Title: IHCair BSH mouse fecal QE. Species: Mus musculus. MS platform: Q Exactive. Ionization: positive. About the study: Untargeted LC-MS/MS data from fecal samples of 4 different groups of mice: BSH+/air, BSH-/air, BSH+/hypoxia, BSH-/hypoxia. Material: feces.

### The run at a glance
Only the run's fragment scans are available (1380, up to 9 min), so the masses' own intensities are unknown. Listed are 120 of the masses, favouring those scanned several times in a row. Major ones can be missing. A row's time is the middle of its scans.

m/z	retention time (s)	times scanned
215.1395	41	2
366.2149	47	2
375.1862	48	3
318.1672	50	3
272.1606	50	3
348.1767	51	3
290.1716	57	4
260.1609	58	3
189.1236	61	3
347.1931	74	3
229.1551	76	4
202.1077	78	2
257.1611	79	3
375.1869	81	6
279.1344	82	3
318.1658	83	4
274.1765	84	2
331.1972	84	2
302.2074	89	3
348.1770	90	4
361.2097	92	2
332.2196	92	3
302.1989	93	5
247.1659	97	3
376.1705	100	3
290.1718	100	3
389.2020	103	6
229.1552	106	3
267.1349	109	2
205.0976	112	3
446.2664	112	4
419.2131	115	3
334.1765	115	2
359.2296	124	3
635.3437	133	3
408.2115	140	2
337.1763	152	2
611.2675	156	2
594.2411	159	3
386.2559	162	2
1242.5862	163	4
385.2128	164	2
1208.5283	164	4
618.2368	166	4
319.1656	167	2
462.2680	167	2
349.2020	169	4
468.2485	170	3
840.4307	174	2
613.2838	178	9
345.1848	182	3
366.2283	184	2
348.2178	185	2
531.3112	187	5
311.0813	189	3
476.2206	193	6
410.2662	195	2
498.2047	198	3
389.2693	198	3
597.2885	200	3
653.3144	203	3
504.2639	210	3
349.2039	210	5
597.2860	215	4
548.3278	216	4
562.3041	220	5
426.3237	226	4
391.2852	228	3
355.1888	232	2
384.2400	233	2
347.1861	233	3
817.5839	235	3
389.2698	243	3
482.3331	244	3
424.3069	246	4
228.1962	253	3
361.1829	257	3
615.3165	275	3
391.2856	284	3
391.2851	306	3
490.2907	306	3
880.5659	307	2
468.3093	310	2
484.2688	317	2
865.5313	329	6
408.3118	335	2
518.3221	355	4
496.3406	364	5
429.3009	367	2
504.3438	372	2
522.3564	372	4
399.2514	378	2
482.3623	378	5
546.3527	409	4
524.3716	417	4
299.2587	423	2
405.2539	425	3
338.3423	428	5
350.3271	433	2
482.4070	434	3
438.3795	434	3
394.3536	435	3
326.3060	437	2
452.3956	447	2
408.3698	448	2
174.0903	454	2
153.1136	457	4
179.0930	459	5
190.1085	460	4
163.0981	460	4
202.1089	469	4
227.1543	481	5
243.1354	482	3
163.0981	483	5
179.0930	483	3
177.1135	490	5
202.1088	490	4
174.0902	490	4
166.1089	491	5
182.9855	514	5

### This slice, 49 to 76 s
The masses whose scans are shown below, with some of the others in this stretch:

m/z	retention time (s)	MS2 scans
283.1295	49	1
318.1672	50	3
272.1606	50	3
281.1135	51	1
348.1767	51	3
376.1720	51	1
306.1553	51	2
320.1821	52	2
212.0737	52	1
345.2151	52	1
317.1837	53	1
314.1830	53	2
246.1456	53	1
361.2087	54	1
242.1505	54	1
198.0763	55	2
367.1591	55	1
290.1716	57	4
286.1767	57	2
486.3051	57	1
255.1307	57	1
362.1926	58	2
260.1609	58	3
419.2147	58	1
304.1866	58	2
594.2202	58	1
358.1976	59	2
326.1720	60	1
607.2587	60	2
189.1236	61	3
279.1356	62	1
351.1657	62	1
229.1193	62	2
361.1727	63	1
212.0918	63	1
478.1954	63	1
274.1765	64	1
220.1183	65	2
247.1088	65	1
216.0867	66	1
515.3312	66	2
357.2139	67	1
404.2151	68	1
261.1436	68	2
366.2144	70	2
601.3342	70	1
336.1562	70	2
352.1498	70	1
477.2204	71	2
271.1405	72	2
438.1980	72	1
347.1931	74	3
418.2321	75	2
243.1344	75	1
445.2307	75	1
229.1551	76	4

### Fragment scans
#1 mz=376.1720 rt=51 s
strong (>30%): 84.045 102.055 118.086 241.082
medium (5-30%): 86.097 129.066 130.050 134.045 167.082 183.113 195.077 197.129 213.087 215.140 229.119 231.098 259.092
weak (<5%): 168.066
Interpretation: Assigned ions: 241.082 C10H13N2O5+, 118.086 C5H12NO2+, 102.055 C4H8NO2+, 84.045 C4H6NO+. Tentatively Glu-Glu-Val, CC(C)C(NC(=O)C(CCC(=O)O)NC(=O)C(N)CCC(=O)O)C(=O)O or a related isomer (C15H25N3O8, [M+H]+). Class: Polypeptides.

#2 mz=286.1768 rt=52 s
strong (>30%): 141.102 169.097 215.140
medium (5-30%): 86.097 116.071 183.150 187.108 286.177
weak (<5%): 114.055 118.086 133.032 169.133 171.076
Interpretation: Assigned product ions: 215.140 C10H19N2O3+, 187.108 C8H15N2O3+, 183.150 C10H19N2O+, 169.097 C8H13N2O2+, 141.102 C7H13N2O+, 116.071 C5H10NO2+. Tentatively Ala-Pro-Val, CC(N)C(=O)N1CCCC1C(=O)NC(C(=O)O)C(C)C or a related isomer (C13H23N3O4, [M+H]+). Class: Carboxylic acids and derivatives.

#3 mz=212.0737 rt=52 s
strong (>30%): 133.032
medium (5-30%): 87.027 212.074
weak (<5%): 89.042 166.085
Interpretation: Fragments: 133.032 C5H9O2S+, 89.042 C4H9S+, 87.027 C4H7S+. Ion C10H14NO2S+, likely [M]+ of C10H14NO2S; structure open.
Possible structures for C10H14NO2S [M]+ (probability):
  CSCCC(C(=O)O)[n+]1ccccc1 (in silico) 0.23
  other 0.77

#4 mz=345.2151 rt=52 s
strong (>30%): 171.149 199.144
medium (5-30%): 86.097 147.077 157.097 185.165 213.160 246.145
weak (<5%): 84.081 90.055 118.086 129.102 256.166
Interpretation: Low-mass fragments fit 171.149 C9H19N2O+, 157.097 C7H13N2O2+, 147.077 C5H11N2O3+, 86.097 C5H12N+.

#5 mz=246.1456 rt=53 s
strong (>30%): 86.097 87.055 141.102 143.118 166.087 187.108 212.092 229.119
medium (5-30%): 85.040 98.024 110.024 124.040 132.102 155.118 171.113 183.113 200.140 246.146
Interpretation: Ion C10H20N3O4+, likely [M+H]+ of C10H19N3O4; structure open. Class: Carboxylic acids and derivatives.

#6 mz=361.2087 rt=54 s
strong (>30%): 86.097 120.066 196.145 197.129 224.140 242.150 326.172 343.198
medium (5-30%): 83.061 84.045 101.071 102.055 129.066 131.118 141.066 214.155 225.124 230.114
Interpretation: Ion C15H29N4O6+, likely [M+H]+ of C15H28N4O6; structure open.
Possible structures for C15H28N4O6 [M+H]+ (probability):
  Gln-Leu-Thr, CC(C)CC(NC(=O)C(N)CCC(N)=O)C(=O)NC(C(=O)O)C(C)O 0.11
  Gln-Ile-Thr, CCC(C)C(NC(=O)C(N)CCC(N)=O)C(=O)NC(C(=O)O)C(C)O 0.08
  other 0.81

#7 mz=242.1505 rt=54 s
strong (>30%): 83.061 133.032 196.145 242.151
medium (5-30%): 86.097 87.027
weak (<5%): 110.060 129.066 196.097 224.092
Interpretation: Ion formula probably C11H20N3O3+. Possibly formed in the source.

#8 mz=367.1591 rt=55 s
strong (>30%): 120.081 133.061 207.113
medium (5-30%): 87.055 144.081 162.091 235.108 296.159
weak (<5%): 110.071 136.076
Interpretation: Formula candidates: C14H24N4NaO6+, score 0.09. Low-mass fragments fit 144.081 C10H10N+, 120.081 C8H10N+, 87.055 C3H7N2O+.

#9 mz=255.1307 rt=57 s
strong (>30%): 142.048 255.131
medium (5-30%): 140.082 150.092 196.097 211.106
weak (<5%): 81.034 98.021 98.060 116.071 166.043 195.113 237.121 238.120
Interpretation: Assigned product ions: 211.106 C8H16N2NaO3+, 196.097 C10H14NO3+, 195.113 C10H15N2O2+, 150.092 C9H12NO+, 142.048 C4H9NNaO3+, 81.034 C5H5O+. Tentatively Thr-Ile, CCC(C)C(NC(=O)C(N)C(C)O)C(=O)O or a related isomer (C10H20N2O4, [M+Na]+). Class: Carboxylic acids and derivatives.

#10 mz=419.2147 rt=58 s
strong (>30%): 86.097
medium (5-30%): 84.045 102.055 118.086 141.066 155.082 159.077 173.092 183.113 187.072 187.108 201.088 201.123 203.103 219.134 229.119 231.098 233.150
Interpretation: Ion C17H31N4O8+, likely [M+H]+ of C17H30N4O8; structure open.

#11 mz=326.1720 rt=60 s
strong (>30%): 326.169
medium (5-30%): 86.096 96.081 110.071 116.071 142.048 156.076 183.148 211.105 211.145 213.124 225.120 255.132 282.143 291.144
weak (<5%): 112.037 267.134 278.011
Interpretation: Low-mass fragments fit 116.071 C5H10NO2+, 110.071 C5H8N3+, 96.081 C6H10N+, 86.096 C5H12N+.

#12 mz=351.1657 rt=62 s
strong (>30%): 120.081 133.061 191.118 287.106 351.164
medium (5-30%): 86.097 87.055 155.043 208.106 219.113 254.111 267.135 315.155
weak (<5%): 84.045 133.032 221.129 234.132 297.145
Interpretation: Low-mass fragments fit 120.081 C8H10N+, 87.055 C3H7N2O+, 86.097 C5H12N+.

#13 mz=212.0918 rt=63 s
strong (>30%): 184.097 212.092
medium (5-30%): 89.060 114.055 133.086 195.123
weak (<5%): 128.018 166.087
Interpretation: Ion formula C10H14NO4+; adduct and structure open.

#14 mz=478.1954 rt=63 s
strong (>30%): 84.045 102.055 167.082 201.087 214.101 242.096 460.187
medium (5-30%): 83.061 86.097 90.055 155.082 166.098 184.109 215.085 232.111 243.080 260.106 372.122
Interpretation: Low-mass fragments fit 167.082 C8H11N2O2+, 102.055 C4H8NO2+, 86.097 C5H12N+, 84.045 C4H6NO+, 83.061 C4H7N2+.

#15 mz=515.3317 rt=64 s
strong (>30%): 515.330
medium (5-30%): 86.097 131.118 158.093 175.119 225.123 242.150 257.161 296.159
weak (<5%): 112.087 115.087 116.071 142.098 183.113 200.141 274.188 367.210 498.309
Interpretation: Ion C22H43N8O6+, likely [M+H]+ of C22H42N8O6; structure open. Class: Polypeptides.
Possible structures for C22H42N8O6 [M+H]+ (probability):
  CC(C)CC(N)C(=O)NC(CCC(N)=O)C(=O)NC(C(=O)NC(CCCNC(=N)N)C(=O)O)C(C)C (in silico) 0.08
  CCC(C)C(N)C(=O)NC(CCC(N)=O)C(=O)NC(C(=O)NC(CCCNC(=N)N)C(=O)O)C(C)C (in silico) 0.03
  other 0.89

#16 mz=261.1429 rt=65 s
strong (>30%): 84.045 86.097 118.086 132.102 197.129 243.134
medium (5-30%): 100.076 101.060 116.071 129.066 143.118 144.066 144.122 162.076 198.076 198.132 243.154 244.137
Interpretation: Low-mass fragments fit 132.102 C6H14NO2+, 129.066 C5H9N2O2+, 118.086 C5H12NO2+, 86.097 C5H12N+, 84.045 C4H6NO+.

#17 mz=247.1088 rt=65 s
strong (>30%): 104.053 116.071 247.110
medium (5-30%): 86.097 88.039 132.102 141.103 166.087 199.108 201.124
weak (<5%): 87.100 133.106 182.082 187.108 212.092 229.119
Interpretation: Low-mass fragments fit 141.103 C7H13N2O+, 88.039 C3H6NO2+.

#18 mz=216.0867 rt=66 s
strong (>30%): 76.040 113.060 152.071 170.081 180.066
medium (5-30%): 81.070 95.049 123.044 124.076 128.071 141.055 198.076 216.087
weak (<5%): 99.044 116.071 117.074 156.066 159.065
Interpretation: Ion C9H14NO5+, likely [M+H]+ of C9H13NO5; structure open. Class: Carboxylic acids and derivatives.

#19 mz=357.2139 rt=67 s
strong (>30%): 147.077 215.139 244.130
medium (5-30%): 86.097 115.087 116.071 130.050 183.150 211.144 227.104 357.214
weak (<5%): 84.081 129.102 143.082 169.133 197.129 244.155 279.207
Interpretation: Fragments: 244.130 C10H18N3O4+, 215.139 C10H19N2O3+, 147.077 C5H11N2O3+, 130.050 C5H8NO3+. Tentatively Ile-Pro-Gln, CCC(C)C(N)C(=O)N1CCCC1C(=O)NC(CCC(N)=O)C(=O)O or a related isomer (C16H28N4O5, [M+H]+).
Possible structures for C16H28N4O5 [M+H]+ (probability):
  Ile-Pro-Gln, CCC(C)C(N)C(=O)N1CCCC1C(=O)NC(CCC(N)=O)C(=O)O 0.26
  Leu-Pro-Gln, CC(C)CC(N)C(=O)N1CCCC1C(=O)NC(CCC(N)=O)C(=O)O 0.09
  other 0.65

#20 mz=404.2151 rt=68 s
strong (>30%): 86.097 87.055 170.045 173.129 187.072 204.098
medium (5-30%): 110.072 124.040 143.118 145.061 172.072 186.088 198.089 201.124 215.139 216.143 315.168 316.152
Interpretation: Ion formula probably C16H30N5O7+.
Possible structures for C16H29N5O7 [M+H]+ (probability):
  CC(C)CC(NC(=O)C(N)CO)C(=O)NCC(=O)NC(CCC(N)=O)C(=O)O 0.14
  CC(C)CC(NC(=O)C(N)CO)C(=O)NC(CC(N)=O)C(=O)NC(C)C(=O)O (in silico) 0.03
  other 0.83

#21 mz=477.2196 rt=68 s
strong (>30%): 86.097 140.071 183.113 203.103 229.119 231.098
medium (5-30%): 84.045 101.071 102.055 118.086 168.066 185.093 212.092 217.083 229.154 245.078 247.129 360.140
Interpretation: Assigned ions: 231.098 C9H15N2O5+, 229.119 C10H17N2O4+, 203.103 C8H15N2O4+. Ion C19H33N4O10+, likely [M+H]+ of C19H32N4O10; structure open. Class: Polypeptides.
Possible structures for C19H32N4O10 [M+H]+ (probability):
  CC(C)C(NC(=O)C(CCC(=O)O)NC(=O)C(CCC(=O)O)NC(=O)C(N)C(C)O)C(=O)O (in silico) 0.16
  other 0.84

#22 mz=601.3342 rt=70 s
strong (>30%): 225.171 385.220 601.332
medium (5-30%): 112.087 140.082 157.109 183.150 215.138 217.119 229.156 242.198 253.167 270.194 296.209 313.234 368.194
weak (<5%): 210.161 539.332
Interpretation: Low-mass fragments fit 140.082 C6H10N3O+, 112.087 C5H10N3+.

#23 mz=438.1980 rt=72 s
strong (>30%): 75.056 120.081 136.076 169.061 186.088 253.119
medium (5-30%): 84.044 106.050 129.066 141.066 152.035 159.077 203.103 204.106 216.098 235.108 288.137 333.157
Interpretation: Ion C19H28N5O7+, likely [M+H]+ of C19H27N5O7; structure open.
Possible structures for C19H27N5O7 [M+H]+ (probability):
  NCC(=O)NC(CCC(N)=O)C(=O)NC(Cc1ccccc1)C(=O)NC(CO)C(=O)O (in silico) 0.21
  other 0.79

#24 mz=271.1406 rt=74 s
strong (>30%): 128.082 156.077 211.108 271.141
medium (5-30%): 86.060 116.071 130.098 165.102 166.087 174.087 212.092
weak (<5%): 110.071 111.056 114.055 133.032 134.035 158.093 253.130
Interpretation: Ion C11H19N4O4+, likely [M+H]+ of C11H18N4O4; structure open. Class: Carboxylic acids and derivatives.
Possible structures for C11H18N4O4 [M+H]+ (probability):
  N=C(N)NCCCC(=O)C(=O)N1CCCC1C(=O)O (in silico) 0.19
  other 0.81

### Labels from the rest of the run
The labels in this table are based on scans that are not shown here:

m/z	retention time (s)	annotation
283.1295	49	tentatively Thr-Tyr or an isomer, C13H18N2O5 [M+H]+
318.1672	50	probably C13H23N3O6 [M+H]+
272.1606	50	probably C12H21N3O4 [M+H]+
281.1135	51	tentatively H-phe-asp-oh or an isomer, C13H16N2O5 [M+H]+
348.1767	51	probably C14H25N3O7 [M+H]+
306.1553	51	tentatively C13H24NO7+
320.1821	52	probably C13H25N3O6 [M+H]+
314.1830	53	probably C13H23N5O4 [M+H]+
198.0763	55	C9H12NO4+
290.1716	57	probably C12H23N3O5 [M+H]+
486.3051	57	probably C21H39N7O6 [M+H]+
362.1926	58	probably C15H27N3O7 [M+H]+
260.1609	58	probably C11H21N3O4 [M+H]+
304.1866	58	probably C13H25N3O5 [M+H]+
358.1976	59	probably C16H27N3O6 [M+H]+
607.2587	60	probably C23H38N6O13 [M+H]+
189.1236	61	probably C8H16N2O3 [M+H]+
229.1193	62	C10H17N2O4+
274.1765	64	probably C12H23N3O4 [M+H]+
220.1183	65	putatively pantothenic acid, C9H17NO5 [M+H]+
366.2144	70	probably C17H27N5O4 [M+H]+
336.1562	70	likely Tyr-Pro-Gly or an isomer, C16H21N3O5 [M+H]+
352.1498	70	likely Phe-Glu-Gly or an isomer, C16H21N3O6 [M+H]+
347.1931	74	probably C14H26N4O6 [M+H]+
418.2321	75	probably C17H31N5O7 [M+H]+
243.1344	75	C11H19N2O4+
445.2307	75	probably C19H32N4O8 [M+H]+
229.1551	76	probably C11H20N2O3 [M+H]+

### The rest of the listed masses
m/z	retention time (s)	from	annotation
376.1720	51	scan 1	tentatively Glu-Glu-Val or an isomer, C15H25N3O8 [M+H]+
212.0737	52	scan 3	probably C10H14NO2S [M]+
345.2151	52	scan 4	unlabelled
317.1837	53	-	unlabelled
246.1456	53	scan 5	probably C10H19N3O4 [M+H]+
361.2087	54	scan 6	probably C15H28N4O6 [M+H]+
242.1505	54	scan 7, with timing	probably [M+H-H2O]+ of the molecule that gives 260.1609 (C11H21N3O4)
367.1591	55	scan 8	unlabelled
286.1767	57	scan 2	tentatively Ala-Pro-Val or an isomer, C13H23N3O4 [M+H]+
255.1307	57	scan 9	tentatively Thr-Ile or an isomer, C10H20N2O4 [M+Na]+
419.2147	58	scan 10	probably C17H30N4O8 [M+H]+
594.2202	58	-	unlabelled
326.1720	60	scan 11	unlabelled
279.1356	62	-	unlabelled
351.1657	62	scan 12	unlabelled
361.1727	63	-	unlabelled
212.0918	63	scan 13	C10H14NO4+
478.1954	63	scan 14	unlabelled
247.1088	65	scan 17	unlabelled
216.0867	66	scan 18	probably C9H13NO5 [M+H]+
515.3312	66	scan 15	probably C22H42N8O6 [M+H]+
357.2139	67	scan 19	tentatively Ile-Pro-Gln or an isomer, C16H28N4O5 [M+H]+
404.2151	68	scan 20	tentatively C16H30N5O7+
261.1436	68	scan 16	unlabelled
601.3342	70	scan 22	unlabelled
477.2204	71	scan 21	probably C19H32N4O10 [M+H]+
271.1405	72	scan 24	probably C11H18N4O4 [M+H]+
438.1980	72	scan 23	probably C19H27N5O7 [M+H]+

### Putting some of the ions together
- At 58 s, 2 masses probably come from one molecule, C11H21N3O4: 260.1609 [M+H]+ and 242.1505 [M+H-H2O]+.